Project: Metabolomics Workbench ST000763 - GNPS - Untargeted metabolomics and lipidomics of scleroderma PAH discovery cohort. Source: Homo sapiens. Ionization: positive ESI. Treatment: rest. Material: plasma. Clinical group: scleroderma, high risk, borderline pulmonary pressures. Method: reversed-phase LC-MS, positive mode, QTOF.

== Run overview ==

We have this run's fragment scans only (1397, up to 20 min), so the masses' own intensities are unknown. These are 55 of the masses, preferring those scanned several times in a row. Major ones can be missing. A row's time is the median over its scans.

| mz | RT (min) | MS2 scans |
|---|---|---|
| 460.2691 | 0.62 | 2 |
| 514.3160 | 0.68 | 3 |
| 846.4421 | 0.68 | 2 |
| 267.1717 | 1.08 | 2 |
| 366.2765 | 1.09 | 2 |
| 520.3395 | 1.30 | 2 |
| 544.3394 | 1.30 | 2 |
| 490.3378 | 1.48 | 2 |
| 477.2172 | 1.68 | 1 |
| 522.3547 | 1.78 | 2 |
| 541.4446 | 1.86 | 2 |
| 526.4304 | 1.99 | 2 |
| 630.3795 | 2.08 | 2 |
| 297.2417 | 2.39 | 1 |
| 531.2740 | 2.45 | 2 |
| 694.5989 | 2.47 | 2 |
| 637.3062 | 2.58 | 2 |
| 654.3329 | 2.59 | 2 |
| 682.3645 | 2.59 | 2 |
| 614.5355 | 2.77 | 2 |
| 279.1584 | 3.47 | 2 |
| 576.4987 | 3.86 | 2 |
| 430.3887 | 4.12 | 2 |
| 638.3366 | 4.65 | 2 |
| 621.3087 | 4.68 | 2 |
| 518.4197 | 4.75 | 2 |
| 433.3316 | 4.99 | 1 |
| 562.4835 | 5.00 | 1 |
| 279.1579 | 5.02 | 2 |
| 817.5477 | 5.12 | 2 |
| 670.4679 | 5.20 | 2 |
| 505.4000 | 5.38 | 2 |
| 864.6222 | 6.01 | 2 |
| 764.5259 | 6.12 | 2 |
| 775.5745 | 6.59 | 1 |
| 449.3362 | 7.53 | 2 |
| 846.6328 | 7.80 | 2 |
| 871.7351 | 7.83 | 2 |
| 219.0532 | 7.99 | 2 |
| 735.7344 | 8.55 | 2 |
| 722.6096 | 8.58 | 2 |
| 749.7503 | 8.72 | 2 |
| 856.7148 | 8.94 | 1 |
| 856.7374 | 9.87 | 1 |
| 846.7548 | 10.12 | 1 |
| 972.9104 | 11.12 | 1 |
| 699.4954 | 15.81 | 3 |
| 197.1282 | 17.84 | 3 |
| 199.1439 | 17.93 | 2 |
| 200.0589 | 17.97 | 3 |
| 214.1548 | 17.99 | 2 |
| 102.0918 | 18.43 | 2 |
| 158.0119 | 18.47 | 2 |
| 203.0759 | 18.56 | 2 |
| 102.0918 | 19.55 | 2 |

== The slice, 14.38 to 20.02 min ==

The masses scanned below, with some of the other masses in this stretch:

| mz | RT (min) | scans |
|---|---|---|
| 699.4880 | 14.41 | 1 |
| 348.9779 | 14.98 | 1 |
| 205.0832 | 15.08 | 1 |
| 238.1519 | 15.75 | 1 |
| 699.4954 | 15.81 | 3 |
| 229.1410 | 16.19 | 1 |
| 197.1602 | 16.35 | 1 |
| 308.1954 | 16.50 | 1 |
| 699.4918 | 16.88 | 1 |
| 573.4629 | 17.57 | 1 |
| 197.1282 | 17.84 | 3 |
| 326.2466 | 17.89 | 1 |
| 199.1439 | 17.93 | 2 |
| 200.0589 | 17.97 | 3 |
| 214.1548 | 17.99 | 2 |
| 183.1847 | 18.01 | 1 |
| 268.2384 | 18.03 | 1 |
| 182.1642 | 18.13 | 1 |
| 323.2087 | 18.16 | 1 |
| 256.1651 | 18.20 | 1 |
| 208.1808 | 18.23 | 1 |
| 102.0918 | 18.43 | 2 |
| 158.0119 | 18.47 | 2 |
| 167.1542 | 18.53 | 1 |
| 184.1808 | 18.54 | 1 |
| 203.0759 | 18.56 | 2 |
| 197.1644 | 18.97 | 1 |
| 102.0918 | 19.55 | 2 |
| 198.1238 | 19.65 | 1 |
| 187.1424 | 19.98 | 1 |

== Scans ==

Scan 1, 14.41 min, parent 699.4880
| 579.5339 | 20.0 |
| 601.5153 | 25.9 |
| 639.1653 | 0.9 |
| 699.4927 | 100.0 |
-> Ion C37H73NaO8P+, likely [M+Na]+ of C37H73O8P; structure open. Class: Glycerophospholipids.
Fragment ions: 579.5339 = C35H72NaO4+; 601.5153 = C37H70NaO4+ loss of H3PO4; 699.4927 = C37H73NaO8P+ precursor

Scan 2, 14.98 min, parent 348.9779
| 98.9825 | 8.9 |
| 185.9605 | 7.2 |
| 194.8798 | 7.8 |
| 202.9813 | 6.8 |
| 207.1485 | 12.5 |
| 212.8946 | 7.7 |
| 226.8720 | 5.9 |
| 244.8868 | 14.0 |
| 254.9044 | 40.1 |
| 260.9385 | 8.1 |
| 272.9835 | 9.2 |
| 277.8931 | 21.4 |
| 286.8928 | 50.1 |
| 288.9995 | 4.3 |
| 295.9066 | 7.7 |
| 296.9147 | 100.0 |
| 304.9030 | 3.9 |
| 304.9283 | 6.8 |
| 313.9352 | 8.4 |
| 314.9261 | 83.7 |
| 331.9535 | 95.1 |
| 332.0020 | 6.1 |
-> Likely inorganic or metal-containing ion.

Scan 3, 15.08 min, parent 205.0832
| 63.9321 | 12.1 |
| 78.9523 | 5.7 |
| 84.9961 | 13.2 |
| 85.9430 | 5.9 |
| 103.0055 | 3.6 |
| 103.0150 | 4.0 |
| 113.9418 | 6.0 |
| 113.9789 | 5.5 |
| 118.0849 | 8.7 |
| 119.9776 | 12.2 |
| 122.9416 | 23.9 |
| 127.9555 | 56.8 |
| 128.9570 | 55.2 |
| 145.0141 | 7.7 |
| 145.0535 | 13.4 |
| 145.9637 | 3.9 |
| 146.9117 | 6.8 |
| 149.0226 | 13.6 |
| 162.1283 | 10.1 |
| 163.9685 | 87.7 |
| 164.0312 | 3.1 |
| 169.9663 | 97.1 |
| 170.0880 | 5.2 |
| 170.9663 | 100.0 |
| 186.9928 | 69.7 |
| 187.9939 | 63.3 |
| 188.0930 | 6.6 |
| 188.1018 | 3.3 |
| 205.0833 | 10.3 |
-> Small ions: 145.0141 C5H5O5+.

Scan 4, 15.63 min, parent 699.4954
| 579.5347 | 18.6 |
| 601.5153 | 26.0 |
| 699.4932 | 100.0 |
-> Ion C37H73NaO8P+, likely [M+Na]+ of C37H73O8P; structure open. Class: Glycerophospholipids.
Fragment ions: 579.5347 = C35H72NaO4+; 601.5153 = C37H70NaO4+ loss of H3PO4; 699.4932 = C37H73NaO8P+ precursor

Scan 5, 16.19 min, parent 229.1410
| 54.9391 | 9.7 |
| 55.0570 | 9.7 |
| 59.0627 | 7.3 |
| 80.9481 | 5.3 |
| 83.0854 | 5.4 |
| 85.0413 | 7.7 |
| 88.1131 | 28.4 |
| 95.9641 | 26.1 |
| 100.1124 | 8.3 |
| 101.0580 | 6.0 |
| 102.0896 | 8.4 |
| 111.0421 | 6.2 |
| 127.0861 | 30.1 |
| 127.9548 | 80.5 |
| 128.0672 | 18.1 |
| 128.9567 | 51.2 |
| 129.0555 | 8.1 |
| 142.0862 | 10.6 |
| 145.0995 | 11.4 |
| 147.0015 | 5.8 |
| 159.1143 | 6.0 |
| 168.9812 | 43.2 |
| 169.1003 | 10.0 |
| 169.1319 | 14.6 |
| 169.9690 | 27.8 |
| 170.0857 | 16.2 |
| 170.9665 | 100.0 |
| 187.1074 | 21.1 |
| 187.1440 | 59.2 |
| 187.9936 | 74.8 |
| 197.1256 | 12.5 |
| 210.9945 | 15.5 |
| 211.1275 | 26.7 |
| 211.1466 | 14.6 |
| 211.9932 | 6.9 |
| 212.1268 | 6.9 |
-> Small ions: 100.1124 C6H14N+.

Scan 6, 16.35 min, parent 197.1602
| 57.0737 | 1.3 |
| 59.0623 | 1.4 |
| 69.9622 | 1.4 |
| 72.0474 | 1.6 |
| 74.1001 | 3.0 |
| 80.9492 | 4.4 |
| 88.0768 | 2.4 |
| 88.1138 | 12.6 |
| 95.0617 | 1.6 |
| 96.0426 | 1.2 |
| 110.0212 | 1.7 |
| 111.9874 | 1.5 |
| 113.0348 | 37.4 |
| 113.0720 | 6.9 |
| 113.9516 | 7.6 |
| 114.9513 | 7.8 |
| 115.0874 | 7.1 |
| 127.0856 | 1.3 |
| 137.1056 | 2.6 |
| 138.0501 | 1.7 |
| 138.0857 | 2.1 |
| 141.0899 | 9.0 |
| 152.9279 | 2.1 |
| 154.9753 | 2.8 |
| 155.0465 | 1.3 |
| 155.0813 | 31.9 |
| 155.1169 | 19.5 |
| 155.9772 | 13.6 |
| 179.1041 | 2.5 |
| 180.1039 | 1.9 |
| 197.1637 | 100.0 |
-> No confident match or formula.

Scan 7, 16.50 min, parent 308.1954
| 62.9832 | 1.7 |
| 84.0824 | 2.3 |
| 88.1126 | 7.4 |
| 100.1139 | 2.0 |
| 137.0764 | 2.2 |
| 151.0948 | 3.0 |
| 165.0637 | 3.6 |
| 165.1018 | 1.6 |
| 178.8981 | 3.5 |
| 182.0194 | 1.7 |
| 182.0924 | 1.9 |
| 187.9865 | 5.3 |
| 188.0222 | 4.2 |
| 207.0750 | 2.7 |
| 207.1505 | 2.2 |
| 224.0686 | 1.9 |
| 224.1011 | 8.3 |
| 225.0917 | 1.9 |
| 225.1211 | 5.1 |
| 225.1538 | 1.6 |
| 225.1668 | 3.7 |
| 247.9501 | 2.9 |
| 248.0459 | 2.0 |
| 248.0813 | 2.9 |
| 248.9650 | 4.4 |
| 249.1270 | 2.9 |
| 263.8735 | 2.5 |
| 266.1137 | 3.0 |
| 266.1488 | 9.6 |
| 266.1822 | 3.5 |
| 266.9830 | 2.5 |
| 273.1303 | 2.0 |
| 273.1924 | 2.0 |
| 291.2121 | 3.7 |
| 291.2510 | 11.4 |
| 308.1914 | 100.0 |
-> Mass differences fit C3H6 to 266.1488. Small ions: 88.1126 C5H14N+.

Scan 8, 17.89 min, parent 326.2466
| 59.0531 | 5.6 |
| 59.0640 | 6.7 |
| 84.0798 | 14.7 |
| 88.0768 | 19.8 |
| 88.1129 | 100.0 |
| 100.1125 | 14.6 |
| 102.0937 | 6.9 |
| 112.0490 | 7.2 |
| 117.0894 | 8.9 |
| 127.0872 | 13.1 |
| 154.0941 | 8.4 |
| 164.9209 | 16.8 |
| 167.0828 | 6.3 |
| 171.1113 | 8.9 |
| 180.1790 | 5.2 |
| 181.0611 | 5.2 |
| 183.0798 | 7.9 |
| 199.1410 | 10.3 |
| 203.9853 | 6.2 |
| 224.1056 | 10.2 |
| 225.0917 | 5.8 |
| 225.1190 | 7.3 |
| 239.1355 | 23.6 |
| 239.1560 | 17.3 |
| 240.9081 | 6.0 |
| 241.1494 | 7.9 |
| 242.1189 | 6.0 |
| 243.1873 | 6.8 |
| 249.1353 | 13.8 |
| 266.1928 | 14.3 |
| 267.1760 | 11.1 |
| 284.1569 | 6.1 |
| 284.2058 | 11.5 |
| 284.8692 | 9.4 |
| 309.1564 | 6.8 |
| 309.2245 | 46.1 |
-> Small ions: 100.1125 C6H14N+, 88.1129 C5H14N+, 88.0768 C4H10NO+.

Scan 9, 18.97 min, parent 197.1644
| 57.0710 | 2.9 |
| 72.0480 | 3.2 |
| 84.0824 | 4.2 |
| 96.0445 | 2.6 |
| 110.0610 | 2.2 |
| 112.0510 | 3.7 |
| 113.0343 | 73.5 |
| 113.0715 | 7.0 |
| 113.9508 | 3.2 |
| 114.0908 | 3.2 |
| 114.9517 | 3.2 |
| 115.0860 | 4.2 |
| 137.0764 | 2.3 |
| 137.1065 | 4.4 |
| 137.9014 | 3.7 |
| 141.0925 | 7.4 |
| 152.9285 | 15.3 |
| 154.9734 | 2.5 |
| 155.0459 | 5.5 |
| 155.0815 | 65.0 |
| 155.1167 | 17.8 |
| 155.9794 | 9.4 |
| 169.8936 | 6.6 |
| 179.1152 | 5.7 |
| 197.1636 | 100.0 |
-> Mass differences fit C3H6 to 155.1167. Small ions: 115.0860 C5H11N2O+, 113.0715 C5H9N2O+.

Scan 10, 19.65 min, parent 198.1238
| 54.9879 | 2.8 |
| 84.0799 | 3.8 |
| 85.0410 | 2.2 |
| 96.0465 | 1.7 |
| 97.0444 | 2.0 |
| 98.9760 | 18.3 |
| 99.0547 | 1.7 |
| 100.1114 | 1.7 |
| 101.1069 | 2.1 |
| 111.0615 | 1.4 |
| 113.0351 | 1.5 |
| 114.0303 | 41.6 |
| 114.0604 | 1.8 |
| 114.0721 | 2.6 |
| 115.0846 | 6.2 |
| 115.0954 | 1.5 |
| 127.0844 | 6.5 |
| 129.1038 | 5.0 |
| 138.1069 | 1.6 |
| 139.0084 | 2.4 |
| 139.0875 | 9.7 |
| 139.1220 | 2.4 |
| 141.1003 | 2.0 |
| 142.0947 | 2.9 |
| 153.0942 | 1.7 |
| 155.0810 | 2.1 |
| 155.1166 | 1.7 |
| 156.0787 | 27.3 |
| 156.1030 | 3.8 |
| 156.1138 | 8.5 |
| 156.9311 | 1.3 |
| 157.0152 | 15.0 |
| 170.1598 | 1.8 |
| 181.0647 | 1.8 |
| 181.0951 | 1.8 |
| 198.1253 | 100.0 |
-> Best ion formula, uncertain: C9H16N3O2+. This spectrum alone may not be enough to confirm it.

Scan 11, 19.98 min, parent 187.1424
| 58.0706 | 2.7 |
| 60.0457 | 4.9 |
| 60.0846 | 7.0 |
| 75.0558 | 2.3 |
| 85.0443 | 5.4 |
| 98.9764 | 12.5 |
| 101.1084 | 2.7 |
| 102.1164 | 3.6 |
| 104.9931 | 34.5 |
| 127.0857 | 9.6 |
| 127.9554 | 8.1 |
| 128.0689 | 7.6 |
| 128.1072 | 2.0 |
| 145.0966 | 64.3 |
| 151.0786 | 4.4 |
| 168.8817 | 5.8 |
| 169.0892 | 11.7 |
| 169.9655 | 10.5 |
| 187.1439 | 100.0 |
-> Mass differences fit C3H6 to 145.0966, C3H9N to 128.0689. Small ions: 145.0966 C6H13N2O2+.

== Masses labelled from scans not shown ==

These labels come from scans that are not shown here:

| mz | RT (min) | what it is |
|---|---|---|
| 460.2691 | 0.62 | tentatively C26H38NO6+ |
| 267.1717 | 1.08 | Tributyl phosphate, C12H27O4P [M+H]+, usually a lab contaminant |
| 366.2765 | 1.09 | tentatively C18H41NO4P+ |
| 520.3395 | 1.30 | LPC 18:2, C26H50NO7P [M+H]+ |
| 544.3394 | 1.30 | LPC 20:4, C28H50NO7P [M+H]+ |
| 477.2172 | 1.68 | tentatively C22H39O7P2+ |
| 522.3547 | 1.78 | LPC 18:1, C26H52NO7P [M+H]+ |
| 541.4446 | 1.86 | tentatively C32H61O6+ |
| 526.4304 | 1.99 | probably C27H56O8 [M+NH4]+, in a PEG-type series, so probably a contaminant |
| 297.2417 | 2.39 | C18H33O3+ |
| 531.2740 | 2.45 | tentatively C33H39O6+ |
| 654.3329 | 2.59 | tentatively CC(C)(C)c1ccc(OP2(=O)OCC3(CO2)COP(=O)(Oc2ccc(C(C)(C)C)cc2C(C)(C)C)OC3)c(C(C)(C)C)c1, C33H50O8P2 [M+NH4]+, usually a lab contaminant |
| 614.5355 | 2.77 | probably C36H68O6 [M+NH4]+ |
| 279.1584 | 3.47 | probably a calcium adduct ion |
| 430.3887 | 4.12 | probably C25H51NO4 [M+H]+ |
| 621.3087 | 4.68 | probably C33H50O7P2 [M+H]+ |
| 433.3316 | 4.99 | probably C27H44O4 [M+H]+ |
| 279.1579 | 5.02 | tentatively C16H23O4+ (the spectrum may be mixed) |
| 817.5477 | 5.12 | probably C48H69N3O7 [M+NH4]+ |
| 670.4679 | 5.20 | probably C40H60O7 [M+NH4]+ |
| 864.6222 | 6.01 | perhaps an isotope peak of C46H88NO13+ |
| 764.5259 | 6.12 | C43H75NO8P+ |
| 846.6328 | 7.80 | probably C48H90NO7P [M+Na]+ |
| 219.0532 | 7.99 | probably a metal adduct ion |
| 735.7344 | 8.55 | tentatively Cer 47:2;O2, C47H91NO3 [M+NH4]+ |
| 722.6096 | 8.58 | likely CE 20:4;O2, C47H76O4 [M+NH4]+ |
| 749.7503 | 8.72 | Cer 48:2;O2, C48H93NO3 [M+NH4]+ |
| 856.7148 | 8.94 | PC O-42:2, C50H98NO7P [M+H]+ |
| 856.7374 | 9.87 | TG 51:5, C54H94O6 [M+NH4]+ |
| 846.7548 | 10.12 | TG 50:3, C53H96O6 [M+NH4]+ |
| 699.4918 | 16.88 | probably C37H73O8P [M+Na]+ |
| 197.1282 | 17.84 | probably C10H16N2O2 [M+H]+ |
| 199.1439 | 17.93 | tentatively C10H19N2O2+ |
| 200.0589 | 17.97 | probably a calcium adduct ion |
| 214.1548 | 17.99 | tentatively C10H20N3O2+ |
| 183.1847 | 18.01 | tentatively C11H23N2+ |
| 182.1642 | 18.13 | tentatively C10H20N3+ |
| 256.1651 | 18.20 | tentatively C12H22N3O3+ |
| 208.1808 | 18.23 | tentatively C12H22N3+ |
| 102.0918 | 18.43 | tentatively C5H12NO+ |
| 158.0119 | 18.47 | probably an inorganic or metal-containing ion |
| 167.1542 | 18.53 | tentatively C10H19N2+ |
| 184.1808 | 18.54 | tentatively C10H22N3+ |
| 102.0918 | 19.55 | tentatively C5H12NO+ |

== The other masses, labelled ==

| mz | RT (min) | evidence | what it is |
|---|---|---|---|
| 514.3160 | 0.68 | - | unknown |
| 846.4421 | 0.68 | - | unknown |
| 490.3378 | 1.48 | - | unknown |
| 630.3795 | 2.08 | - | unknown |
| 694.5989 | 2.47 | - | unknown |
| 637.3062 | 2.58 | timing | probably [M+H]+ of the molecule that gives 654.3329 (C33H50O8P2), usually a lab contaminant |
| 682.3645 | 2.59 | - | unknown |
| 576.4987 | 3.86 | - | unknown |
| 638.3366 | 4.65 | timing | probably [M+NH4]+ of the molecule that gives 621.3087 (C33H50O7P2) |
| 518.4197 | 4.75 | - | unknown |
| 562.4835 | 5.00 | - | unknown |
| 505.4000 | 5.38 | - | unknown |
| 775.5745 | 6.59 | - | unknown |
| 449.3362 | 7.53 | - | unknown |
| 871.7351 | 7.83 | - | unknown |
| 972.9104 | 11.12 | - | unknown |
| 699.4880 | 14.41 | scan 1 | probably C37H73O8P [M+Na]+ |
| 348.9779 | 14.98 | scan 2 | probably an inorganic or metal-containing ion |
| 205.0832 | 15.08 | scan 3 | unknown |
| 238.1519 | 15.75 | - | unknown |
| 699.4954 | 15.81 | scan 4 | probably C37H73O8P [M+Na]+ |
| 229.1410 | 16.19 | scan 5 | unknown |
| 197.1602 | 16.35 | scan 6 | unknown |
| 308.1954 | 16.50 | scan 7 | unknown |
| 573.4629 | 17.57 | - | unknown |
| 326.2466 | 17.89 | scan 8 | unknown |
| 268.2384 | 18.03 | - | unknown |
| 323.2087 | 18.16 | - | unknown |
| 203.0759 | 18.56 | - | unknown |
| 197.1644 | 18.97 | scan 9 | unknown |
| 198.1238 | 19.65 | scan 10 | tentatively C9H16N3O2+ |
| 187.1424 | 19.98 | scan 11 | unknown |

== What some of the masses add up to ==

- At 2.59 min, 2 masses probably come from one molecule, tentatively CC(C)(C)c1ccc(OP2(=O)OCC3(CO2)COP(=O)(Oc2ccc(C(C)(C)C)cc2C(C)(C)C)OC3)c(C(C)(C)C)c1 (C33H50O8P2), usually a lab contaminant: 654.3329 [M+NH4]+ and 637.3062 [M+H]+.
- At 4.68 min, 2 masses probably come from one molecule, C33H50O7P2: 621.3087 [M+H]+ and 638.3366 [M+NH4]+.